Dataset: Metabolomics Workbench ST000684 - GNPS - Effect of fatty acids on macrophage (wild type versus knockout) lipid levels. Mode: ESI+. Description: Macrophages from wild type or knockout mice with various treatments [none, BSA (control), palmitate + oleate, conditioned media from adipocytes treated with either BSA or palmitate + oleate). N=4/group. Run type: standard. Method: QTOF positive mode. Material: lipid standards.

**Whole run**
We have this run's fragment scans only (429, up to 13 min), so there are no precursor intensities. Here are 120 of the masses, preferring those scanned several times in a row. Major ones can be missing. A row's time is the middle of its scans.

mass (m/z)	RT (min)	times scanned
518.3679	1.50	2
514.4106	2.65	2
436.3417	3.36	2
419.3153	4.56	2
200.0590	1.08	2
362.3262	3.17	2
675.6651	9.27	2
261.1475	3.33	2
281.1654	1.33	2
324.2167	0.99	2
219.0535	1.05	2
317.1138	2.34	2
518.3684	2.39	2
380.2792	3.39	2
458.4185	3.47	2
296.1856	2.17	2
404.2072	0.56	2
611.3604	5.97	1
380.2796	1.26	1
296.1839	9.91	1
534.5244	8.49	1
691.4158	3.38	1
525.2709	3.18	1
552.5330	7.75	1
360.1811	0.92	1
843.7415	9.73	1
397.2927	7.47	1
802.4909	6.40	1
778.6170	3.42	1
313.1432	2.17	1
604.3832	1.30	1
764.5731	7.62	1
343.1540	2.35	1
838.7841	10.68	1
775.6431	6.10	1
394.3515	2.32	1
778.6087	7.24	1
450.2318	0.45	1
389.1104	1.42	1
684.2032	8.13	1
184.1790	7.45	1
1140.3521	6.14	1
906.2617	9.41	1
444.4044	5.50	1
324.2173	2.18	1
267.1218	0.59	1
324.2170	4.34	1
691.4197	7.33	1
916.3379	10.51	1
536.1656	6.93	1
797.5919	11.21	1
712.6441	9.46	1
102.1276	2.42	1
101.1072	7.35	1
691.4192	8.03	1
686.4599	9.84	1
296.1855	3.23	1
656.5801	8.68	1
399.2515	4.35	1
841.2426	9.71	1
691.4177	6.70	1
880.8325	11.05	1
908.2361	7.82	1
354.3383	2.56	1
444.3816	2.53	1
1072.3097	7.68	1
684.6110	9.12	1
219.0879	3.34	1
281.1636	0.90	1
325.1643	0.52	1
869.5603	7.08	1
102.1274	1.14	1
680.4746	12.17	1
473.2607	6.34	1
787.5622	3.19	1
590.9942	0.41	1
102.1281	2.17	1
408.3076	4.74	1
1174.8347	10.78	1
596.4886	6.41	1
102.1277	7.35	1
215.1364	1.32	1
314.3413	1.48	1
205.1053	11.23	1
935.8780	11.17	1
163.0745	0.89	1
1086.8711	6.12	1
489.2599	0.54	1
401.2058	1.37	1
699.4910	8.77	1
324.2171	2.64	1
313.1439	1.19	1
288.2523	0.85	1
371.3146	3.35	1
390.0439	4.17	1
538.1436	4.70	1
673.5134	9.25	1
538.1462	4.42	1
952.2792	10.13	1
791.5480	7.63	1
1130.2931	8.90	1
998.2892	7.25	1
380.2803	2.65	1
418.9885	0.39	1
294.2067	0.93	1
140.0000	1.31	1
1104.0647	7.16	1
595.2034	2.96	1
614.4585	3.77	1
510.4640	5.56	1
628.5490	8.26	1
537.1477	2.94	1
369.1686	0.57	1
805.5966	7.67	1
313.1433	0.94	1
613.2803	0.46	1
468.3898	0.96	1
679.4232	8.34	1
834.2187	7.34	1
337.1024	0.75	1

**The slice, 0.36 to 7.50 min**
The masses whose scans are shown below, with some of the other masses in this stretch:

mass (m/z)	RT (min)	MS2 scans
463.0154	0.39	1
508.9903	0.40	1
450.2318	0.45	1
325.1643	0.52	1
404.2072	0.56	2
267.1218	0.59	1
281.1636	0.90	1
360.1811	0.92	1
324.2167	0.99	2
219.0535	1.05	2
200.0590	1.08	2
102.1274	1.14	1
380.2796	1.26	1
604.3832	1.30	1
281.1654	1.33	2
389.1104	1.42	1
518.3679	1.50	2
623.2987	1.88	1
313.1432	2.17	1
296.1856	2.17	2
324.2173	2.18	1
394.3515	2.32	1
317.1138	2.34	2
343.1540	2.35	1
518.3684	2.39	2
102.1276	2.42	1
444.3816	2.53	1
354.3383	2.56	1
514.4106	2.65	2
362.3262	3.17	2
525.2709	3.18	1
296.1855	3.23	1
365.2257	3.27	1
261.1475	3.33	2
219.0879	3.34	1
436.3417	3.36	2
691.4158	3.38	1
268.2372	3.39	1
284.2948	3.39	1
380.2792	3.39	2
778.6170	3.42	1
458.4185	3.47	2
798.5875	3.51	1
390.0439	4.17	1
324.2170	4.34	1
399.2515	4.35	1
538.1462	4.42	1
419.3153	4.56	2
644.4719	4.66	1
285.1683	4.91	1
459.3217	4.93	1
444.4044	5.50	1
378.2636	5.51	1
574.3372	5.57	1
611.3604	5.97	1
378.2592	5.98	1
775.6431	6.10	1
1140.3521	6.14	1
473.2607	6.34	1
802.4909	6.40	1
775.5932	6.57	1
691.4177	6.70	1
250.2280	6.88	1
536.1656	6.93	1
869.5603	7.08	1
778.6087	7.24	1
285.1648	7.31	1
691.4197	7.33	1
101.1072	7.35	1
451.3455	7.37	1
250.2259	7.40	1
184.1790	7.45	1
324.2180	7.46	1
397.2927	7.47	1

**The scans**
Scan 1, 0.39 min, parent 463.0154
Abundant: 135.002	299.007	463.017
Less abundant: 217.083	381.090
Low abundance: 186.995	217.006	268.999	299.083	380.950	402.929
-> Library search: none. Candidate ion formulas, none certain: C11H17N2O14P2+, score 0.13.

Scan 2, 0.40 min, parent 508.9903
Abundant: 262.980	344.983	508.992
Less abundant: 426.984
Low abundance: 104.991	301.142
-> Reads as inorganic or metal-containing ion. Estimated probability 0.80.

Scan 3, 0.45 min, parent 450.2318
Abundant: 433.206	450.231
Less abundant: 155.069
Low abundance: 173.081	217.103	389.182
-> [M+NH4]+ of C20H32O10, probably 1,4,7,14,17,20-hexaoxacyclohexacosane-8,13,21,26-tetrone, O=C1CCCCC(=O)OCCOCCOC(=O)CCCCC(=O)OCCOCCO1. Estimated probability 0.74. Likely class: Carboxylic acids and derivatives.
Peak formulas, by exact mass: 155.069 C8H11O3+; 173.081 C8H13O4+; 217.103 C10H17O5+; 389.182 C18H29O9+ (C2H7NO lost); 433.206 C20H33O10+ (NH3 lost); 450.231 C20H36NO10+ precursor
Candidates for C20H32O10 [M+NH4]+, with the chance of each: 1,4,7,14,17,20-hexaoxacyclohexacosane-8,13,21,26-tetrone, O=C1CCCCC(=O)OCCOCCOC(=O)CCCCC(=O)OCCOCCO1: 74%; something else: 26%

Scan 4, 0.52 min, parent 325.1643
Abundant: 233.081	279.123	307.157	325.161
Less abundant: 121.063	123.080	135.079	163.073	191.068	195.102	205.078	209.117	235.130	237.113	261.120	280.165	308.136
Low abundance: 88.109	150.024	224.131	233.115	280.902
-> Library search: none. Candidate ion formulas, none certain: C18H21N4O2+, score 0.36. Mass differences fit NH3 to 308.136, C2H6O to 279.123.

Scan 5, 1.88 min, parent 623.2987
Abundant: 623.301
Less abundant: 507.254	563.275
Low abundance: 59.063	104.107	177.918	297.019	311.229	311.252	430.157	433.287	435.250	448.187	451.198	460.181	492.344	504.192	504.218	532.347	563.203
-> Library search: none. No confident formula. Mass differences fit C2H4O2 to 563.275. By mass alone: 104.107 C5H14NO+. Possible markers: 104.107 (choline).

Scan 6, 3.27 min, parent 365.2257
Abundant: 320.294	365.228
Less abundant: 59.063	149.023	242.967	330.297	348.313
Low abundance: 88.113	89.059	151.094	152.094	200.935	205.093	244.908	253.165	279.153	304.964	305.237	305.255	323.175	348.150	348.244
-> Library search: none. No confident formula. Mass differences fit C3H6 to 323.175. By mass alone: 89.059 C4H9O2+, 88.113 C5H14N+.

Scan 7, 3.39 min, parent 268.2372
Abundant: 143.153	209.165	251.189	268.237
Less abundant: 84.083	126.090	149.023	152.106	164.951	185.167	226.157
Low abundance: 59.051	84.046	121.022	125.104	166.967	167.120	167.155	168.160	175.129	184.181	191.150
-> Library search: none. No confident formula. By mass alone: 167.155 C10H19N2+, 143.153 C8H19N2+, 84.046 C4H6NO+, 59.051 C3H7O+.

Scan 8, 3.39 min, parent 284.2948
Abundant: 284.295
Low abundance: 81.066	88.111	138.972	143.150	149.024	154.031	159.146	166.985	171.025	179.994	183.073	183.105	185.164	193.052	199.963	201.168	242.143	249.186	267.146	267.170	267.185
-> Ion formula probably C18H38NO+.

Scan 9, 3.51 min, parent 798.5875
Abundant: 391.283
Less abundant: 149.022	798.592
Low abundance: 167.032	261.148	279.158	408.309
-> Likely formula C24H38O4 ([2M+NH4]+, ion C48H80NO8+). Estimated probability 0.80. Likely class: Benzene and substituted derivatives. This ion alone may not settle the call.
Peak formulas, by exact mass: 149.022 C8H5O3+; 167.032 C8H7O4+; 279.158 C16H23O4+; 391.283 C24H39O4+; 408.309 C24H42NO4+; 798.592 C48H80NO8+ precursor

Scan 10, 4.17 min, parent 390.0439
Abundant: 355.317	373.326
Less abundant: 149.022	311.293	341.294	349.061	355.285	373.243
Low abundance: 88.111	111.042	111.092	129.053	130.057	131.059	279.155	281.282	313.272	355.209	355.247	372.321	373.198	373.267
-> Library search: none. No confident formula. By mass alone: 111.092 C6H11N2+, 88.111 C5H14N+.

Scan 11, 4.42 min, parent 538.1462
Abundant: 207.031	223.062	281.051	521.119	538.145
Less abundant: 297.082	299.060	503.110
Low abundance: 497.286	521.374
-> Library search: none. No confident formula. Mass differences fit NH3 to 521.119, H2O + NH3 to 503.110.

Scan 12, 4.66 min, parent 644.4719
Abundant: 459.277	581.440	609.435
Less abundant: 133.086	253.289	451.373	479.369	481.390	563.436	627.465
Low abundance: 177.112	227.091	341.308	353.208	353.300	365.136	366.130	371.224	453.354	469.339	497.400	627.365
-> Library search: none. Candidate ion formulas, none certain: C35H66NO9+, score 0.19. Mass differences fit H2O + NH3 to 609.435.

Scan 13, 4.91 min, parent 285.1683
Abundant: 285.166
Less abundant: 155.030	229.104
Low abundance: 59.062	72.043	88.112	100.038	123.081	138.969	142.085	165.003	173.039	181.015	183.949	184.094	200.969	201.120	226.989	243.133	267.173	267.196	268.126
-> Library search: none. No confident formula. Mass differences fit C4H8 to 229.104. By mass alone: 88.112 C5H14N+, 72.043 C3H6NO+.

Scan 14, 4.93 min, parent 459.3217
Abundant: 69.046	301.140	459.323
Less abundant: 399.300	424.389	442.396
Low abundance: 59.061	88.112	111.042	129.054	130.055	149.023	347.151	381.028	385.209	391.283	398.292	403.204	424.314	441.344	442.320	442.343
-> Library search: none. No confident formula. Mass differences fit C2H4O2 to 399.300. By mass alone: 88.112 C5H14N+, 69.046 C3H5N2+.

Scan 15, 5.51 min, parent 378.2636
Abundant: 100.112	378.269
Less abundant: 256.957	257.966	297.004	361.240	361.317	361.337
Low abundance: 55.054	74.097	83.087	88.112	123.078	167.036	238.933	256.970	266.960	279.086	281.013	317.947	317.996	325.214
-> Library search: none. Candidate ion formulas, none certain: C22H36NO4+, score 0.41. By mass alone: 100.112 C6H14N+, 88.112 C5H14N+, 74.097 C4H12N+, 55.054 C4H7+.

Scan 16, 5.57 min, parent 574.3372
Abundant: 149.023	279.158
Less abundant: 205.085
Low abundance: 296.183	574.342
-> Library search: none. Candidate ion formulas, none certain: C32H48NO8+, score 0.12.

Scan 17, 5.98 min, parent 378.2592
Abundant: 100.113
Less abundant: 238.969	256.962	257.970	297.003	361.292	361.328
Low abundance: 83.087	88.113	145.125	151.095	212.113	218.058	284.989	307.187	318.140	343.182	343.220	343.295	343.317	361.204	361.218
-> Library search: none. No confident formula. By mass alone: 100.113 C6H14N+, 88.113 C5H14N+, 83.087 C6H11+.

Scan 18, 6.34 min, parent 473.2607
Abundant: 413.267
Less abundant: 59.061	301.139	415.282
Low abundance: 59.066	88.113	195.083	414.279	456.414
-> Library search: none. No confident formula. By mass alone: 88.113 C5H14N+, 59.061 C2H7N2+.

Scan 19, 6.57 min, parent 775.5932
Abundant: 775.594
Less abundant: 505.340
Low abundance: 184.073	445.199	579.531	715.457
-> Ion formula probably C42H84N2O8P+. Estimated probability 0.52.

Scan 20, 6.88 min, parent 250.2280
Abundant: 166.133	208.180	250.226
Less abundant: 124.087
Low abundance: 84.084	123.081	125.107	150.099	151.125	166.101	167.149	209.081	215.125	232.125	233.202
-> Likely formula C15H27N3 ([M+H]+, ion C15H28N3+). Estimated probability 0.85.
Peak formulas, by exact mass: 124.087 C6H10N3+; 166.133 C9H16N3+ (C6H12 lost); 208.180 C12H22N3+ (C3H6 lost); 233.202 C15H25N2+ (NH3 lost); 250.226 C15H28N3+ precursor

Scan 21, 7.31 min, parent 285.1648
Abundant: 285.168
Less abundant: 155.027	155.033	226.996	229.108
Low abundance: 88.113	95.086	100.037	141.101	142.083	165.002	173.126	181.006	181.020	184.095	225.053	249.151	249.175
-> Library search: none. No confident formula. By mass alone: 95.086 C7H11+, 88.113 C5H14N+.

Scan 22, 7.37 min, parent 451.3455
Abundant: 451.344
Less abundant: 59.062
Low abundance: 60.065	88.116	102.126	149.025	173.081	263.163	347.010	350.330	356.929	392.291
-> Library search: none. No confident formula. By mass alone: 102.126 C6H16N+, 59.062 C2H7N2+.

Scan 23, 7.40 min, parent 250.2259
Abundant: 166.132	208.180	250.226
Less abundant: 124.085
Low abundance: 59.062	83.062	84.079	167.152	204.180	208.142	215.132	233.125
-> Likely formula C15H27N3 ([M+H]+, ion C15H28N3+). Estimated probability 0.72.
Peak formulas, by exact mass: 124.085 C6H10N3+; 166.132 C9H16N3+ (C6H12 lost); 167.152 C10H19N2+ (C5H9N lost); 208.180 C12H22N3+ (C3H6 lost); 250.226 C15H28N3+ precursor

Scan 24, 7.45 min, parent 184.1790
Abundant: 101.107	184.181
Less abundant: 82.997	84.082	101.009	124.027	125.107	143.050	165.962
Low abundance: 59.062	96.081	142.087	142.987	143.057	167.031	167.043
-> Ion formula probably C10H22N3+. This scan alone may not settle the call.

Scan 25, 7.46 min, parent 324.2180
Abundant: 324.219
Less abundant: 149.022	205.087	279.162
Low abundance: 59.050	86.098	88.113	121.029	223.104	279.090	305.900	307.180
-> Ion formula probably C18H30NO4+. This scan alone may not settle the call.

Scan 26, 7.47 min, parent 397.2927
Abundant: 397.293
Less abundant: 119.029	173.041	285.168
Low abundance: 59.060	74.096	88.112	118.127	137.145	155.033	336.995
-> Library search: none. No confident formula. By mass alone: 88.112 C5H14N+, 74.096 C4H12N+, 59.060 C2H7N2+.

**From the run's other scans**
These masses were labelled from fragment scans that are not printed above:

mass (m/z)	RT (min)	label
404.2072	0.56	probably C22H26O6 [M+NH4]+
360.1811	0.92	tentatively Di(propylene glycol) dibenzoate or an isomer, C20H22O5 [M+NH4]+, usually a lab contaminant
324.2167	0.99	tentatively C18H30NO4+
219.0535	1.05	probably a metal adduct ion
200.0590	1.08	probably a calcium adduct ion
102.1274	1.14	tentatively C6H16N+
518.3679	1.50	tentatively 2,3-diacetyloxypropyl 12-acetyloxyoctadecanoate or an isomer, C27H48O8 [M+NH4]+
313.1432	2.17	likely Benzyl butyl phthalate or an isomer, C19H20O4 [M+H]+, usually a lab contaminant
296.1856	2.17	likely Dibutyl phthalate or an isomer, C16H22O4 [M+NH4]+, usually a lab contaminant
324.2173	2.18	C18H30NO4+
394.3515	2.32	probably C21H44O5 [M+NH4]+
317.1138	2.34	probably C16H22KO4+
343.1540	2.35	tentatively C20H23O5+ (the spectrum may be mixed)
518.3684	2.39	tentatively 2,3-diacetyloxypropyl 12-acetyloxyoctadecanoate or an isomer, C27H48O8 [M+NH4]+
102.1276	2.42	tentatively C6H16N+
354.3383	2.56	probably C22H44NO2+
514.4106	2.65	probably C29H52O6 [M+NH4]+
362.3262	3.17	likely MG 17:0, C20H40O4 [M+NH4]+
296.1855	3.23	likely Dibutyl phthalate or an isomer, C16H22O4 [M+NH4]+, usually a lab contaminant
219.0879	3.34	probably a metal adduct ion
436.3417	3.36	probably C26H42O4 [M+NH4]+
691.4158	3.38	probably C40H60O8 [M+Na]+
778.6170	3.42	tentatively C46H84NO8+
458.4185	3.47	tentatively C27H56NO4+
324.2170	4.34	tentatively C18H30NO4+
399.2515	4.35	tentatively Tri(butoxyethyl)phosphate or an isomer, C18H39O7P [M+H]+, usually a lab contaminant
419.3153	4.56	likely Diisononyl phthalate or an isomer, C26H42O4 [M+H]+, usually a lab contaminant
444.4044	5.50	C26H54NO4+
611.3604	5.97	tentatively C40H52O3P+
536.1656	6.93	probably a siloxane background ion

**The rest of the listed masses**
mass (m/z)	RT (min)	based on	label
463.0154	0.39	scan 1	unknown
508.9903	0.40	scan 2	probably an inorganic or metal-containing ion
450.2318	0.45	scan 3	likely 1,4,7,14,17,20-hexaoxacyclohexacosane-8,13,21,26-tetrone, C20H32O10 [M+NH4]+, usually a lab contaminant
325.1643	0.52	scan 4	unknown
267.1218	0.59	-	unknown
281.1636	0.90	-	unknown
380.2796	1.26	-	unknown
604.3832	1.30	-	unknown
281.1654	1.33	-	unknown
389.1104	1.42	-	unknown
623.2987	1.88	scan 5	unknown
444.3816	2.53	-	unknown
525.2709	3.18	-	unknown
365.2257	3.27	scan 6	unknown
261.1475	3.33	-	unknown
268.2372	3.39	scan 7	unknown
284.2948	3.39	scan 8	tentatively C18H38NO+
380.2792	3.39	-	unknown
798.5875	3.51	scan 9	probably C24H38O4 [2M+NH4]+
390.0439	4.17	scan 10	unknown
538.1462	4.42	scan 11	unknown
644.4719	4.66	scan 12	unknown
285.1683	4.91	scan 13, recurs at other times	unknown (perhaps background, or a peak's tail)
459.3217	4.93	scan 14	unknown
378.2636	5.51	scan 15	unknown
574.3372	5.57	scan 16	unknown
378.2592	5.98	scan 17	unknown
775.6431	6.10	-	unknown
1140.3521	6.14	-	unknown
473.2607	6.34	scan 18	unknown
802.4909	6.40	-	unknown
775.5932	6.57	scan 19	tentatively C42H84N2O8P+
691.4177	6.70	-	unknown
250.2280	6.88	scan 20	probably C15H27N3 [M+H]+
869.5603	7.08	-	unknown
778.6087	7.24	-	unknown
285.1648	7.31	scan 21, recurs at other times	unknown (perhaps background, or a peak's tail)
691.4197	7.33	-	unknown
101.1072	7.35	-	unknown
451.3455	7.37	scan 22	unknown
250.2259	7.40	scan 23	probably C15H27N3 [M+H]+
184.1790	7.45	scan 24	tentatively C10H22N3+
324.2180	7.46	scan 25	tentatively C18H30NO4+
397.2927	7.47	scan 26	unknown